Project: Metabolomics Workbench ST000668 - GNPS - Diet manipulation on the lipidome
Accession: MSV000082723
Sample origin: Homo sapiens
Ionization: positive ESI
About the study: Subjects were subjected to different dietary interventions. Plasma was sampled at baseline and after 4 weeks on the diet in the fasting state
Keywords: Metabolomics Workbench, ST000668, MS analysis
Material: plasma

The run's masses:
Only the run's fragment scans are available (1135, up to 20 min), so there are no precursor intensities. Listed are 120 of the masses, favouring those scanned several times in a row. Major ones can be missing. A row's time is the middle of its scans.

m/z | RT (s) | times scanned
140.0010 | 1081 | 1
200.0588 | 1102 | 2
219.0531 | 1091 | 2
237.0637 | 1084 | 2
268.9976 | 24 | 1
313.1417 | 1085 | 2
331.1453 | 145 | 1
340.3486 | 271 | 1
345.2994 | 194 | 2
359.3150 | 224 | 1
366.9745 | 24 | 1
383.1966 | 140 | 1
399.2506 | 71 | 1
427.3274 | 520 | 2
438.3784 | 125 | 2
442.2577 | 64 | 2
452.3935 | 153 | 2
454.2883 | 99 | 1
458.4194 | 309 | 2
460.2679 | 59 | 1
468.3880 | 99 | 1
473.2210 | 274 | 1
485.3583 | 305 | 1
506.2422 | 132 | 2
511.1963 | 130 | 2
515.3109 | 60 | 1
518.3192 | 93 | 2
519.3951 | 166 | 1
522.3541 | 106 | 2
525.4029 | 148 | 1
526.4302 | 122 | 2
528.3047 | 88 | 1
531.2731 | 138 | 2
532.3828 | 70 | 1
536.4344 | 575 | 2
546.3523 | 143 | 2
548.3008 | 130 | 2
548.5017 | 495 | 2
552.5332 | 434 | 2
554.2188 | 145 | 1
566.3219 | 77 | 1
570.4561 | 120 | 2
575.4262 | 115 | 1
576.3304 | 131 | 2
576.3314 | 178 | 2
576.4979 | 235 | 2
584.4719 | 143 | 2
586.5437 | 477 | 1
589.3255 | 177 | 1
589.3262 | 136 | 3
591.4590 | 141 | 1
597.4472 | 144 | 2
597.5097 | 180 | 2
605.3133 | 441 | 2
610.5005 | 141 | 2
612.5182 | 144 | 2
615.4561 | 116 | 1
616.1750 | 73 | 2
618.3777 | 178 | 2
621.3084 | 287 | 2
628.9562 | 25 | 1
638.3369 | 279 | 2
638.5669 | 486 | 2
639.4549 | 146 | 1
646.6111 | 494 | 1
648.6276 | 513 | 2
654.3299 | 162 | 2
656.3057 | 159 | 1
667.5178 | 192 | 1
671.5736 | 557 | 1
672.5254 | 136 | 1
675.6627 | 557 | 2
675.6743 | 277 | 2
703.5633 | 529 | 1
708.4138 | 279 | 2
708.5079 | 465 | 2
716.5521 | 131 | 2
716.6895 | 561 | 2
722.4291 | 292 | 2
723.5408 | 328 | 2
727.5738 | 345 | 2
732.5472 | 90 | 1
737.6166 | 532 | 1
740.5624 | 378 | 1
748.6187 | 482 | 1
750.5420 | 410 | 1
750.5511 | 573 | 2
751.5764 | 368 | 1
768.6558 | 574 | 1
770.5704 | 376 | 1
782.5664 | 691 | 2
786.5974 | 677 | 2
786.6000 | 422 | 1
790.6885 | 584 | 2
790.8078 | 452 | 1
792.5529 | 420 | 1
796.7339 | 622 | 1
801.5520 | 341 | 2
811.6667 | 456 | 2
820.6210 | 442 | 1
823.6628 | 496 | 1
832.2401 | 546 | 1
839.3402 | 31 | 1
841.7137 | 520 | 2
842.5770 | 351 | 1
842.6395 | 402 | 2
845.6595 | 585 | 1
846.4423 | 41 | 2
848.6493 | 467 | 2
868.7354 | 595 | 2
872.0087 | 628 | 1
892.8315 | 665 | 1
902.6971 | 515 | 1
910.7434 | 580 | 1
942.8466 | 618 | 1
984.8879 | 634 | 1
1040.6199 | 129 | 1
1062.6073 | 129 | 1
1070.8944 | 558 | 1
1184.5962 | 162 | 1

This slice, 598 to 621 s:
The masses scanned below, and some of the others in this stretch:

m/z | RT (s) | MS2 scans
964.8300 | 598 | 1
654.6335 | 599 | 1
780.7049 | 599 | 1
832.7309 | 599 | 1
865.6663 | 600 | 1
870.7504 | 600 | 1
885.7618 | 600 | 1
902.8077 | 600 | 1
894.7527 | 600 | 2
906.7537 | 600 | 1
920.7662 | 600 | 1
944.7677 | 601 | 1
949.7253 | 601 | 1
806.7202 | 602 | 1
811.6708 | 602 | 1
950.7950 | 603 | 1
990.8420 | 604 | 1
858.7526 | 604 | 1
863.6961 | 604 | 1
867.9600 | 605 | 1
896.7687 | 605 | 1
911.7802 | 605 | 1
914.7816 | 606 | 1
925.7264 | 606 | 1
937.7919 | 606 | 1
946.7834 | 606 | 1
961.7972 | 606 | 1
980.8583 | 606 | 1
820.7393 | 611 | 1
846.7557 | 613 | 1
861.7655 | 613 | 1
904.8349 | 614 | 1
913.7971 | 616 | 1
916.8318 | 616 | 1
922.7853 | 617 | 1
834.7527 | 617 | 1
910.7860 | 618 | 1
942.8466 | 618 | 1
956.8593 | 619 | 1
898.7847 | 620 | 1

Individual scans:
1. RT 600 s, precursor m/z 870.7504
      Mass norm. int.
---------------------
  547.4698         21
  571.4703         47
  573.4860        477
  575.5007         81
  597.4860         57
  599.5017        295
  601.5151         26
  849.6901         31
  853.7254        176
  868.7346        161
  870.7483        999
Composition C55H100NO6+; not identified further. Likely class: Glycerolipids.
Peak assignments: 547.4698 C35H63O4+; 571.4703 C37H63O4+; 573.4860 C37H65O4+; 575.5007 C37H67O4+; 597.4860 C39H65O4+; 599.5017 C39H67O4+; 601.5151 C39H69O4+; 853.7254 C55H97O6+ (loss of NH3); 870.7483 C55H100NO6+ (precursor)

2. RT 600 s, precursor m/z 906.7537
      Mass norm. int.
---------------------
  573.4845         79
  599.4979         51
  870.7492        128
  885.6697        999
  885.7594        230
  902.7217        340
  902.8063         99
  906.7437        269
Tentative composition C58H100NO6+. A better scan would help confirm this. Some main peaks are unassigned, so the spectrum may be mixed.

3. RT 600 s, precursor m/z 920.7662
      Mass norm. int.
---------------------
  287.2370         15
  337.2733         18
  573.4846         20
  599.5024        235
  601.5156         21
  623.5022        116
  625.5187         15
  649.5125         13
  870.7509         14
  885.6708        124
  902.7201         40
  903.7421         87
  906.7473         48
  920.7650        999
Composition C59H102NO6+; not identified further. Likely class: Glycerolipids.
Peak assignments: 287.2370 C20H31O+; 337.2733 C21H37O3+; 573.4846 C37H65O4+; 599.5024 C39H67O4+; 601.5156 C39H69O4+; 623.5022 C41H67O4+; 625.5187 C41H69O4+; 870.7509 C55H100NO6+ (loss of C4H2); 903.7421 C59H99O6+ (loss of NH3); 906.7473 C58H100NO6+ (loss of CH2); 920.7650 C59H102NO6+ (precursor)

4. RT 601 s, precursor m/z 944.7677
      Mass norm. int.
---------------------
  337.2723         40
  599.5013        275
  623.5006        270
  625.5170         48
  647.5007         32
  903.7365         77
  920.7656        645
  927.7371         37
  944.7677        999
Composition C61H102NO6+; not identified further.

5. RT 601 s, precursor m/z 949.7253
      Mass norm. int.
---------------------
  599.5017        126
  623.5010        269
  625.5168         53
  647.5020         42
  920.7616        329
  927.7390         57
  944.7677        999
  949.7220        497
Composition C61H98NaO6+; not identified further. This ion alone may not settle the call. Some main peaks are unassigned, so the spectrum may be mixed.

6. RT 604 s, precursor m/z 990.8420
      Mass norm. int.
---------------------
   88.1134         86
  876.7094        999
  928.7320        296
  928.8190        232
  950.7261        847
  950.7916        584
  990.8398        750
Tentative composition C64H112NO6+. A better scan would help confirm this.

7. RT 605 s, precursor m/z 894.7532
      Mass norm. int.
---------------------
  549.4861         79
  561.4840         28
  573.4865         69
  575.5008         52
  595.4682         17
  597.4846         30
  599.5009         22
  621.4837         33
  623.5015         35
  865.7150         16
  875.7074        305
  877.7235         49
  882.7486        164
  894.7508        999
Composition C57H100NO6+; not identified further.
Peak assignments: 549.4861 C35H65O4+; 561.4840 C36H65O4+; 573.4865 C37H65O4+; 575.5008 C37H67O4+; 595.4682 C39H63O4+; 597.4846 C39H65O4+; 599.5009 C39H67O4+; 621.4837 C41H65O4+; 623.5015 C41H67O4+; 877.7235 C57H97O6+ (loss of NH3); 894.7508 C57H100NO6+ (precursor)

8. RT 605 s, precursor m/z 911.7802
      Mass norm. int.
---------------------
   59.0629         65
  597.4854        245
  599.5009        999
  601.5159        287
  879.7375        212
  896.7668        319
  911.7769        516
Tentative composition C57H103N2O6+. This ion alone may not settle the call.

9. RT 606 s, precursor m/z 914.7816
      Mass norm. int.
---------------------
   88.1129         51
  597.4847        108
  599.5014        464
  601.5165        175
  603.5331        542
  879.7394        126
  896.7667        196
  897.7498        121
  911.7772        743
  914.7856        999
Tentative composition C57H104NO7+. This ion alone may not settle the call.
Peak assignments: 88.1129 C5H14N+; 597.4847 C39H65O4+; 599.5014 C39H67O4+; 601.5165 C39H69O4+; 603.5331 C39H71O4+; 879.7394 C57H99O6+ (loss of H2O + NH3); 896.7667 C57H102NO6+ (loss of H2O); 897.7498 C57H101O7+ (loss of NH3); 914.7856 C57H104NO7+ (precursor)

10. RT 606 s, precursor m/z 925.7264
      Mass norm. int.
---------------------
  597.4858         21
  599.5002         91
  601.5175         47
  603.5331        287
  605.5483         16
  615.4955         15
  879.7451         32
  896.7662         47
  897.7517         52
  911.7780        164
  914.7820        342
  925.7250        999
Tentative composition C59H98NaO6+. A better scan would help confirm this.

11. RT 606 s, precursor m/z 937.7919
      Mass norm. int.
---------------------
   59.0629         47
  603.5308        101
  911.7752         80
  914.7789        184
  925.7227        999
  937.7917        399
Tentative composition C59H105N2O6+. This ion alone may not settle the call. Some main peaks are unassigned, so the spectrum may be mixed.

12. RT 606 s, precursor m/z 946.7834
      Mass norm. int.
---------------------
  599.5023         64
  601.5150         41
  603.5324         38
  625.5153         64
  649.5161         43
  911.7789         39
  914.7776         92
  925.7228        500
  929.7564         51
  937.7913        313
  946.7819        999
Composition C61H104NO6+; not identified further.

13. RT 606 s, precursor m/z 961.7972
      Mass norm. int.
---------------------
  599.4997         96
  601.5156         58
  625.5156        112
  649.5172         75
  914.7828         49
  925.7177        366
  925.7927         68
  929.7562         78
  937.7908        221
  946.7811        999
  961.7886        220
Tentative composition C61H105N2O6+. This ion alone may not settle the call.

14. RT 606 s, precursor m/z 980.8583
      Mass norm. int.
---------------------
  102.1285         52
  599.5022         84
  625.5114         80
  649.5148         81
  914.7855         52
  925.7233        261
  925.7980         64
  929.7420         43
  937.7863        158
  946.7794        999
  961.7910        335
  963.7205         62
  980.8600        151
Tentative composition C63H114NO6+. A better scan would help confirm this. Some main peaks are unassigned, so the spectrum may be mixed.

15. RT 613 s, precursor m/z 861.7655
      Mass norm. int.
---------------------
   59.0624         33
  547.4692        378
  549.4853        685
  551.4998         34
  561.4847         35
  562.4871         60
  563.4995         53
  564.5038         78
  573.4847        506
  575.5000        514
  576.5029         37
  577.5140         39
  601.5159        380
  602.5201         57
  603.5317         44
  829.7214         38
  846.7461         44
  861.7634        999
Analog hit: TG 50:4 | [M+NH4]+ | delta +17.0265 | +H3N. That gives C53H101N2O6+. The link is tentative.
Peak assignments: 551.4998 C35H67O4+; 577.5140 C32H69N2O6+; 861.7634 C53H101N2O6+ (precursor)

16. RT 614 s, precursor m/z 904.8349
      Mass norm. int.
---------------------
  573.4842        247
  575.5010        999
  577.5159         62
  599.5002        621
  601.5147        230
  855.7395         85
Tentative composition C57H110NO6+.

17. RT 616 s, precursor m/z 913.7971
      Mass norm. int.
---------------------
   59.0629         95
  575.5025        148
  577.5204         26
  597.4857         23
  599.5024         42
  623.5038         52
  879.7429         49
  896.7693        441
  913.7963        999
Tentative composition C57H105N2O6+.
Peak assignments: 575.5025 C37H67O4+; 577.5204 C37H69O4+; 896.7693 C57H102NO6+ (loss of NH3); 913.7963 C57H105N2O6+ (precursor)

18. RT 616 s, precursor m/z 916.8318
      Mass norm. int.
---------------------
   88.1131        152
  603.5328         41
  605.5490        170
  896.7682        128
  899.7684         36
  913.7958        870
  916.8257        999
Tentative composition C58H110NO6+.

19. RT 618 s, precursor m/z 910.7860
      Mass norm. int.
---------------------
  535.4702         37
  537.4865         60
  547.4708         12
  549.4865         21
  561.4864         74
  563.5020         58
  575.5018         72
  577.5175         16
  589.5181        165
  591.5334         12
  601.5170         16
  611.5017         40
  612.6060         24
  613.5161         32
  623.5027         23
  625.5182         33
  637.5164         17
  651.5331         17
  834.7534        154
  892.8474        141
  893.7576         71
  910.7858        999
Composition C58H104NO6+; not identified further. Likely class: Glycerolipids.
Peak assignments: 535.4702 C34H63O4+; 537.4865 C34H65O4+; 547.4708 C35H63O4+; 549.4865 C35H65O4+; 561.4864 C36H65O4+; 563.5020 C36H67O4+; 575.5018 C37H67O4+; 577.5175 C37H69O4+; 589.5181 C38H69O4+; 591.5334 C38H71O4+; 601.5170 C39H69O4+; 611.5017 C40H67O4+; 612.6060 C42H78NO+; 613.5161 C40H69O4+; 623.5027 C41H67O4+; 625.5182 C41H69O4+; 637.5164 C42H69O4+; 651.5331 C43H71O4+; 834.7534 C52H100NO6+ (loss of C6H4); 893.7576 C58H101O6+ (loss of NH3); 910.7858 C58H104NO6+ (precursor)

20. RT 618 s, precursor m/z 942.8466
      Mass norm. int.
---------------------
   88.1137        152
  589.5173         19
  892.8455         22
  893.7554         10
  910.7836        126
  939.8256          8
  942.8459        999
Tentative composition C60H112NO6+.

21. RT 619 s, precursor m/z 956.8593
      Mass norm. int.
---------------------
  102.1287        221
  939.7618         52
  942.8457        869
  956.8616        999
Tentative composition C61H114NO6+. A better scan would help confirm this.
Peak assignments: 942.8457 C60H112NO6+ (loss of CH2); 956.8616 C61H114NO6+ (precursor)

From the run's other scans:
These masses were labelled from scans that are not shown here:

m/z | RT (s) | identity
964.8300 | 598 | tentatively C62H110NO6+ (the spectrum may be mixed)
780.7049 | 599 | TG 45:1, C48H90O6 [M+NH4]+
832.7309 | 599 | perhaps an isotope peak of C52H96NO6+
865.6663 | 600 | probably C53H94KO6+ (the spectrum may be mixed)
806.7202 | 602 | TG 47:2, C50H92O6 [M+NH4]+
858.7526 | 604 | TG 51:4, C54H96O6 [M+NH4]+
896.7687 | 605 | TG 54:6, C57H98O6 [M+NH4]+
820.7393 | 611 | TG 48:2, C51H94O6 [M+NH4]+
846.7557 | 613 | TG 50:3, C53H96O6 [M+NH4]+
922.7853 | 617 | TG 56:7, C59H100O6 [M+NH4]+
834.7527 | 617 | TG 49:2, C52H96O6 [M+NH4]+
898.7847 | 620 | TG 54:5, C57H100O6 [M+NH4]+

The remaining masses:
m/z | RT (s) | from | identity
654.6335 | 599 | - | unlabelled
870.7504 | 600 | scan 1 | C55H100NO6+
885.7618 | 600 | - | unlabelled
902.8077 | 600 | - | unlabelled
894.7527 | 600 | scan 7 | C57H100NO6+
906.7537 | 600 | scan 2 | tentatively C58H100NO6+ (the spectrum may be mixed)
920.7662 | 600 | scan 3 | C59H102NO6+
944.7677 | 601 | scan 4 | probably C61H102NO6+
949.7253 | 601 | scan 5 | probably C61H98NaO6+ (the spectrum may be mixed)
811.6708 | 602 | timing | probably [M+Na]+ of the molecule that gives 806.7202 (TG 47:2)
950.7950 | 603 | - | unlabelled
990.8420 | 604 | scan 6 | tentatively C64H112NO6+
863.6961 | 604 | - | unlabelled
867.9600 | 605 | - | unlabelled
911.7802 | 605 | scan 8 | tentatively C57H103N2O6+
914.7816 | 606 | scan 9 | tentatively C57H104NO7+
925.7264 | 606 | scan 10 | tentatively C59H98NaO6+
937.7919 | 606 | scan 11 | tentatively C59H105N2O6+ (the spectrum may be mixed)
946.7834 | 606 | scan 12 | probably C61H104NO6+
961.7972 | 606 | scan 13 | tentatively C61H105N2O6+
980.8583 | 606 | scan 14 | tentatively C63H114NO6+ (the spectrum may be mixed)
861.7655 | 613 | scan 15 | C53H101N2O6+
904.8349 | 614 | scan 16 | tentatively C57H110NO6+
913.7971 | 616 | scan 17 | tentatively C57H105N2O6+
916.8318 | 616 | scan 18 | tentatively C58H110NO6+
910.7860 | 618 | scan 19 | C58H104NO6+
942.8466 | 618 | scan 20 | tentatively C60H112NO6+
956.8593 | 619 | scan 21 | tentatively C61H114NO6+

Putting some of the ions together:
- At 602 s, 2 masses probably come from one molecule, TG 47:2 (C50H92O6): 806.7202 [M+NH4]+ and 811.6708 [M+Na]+.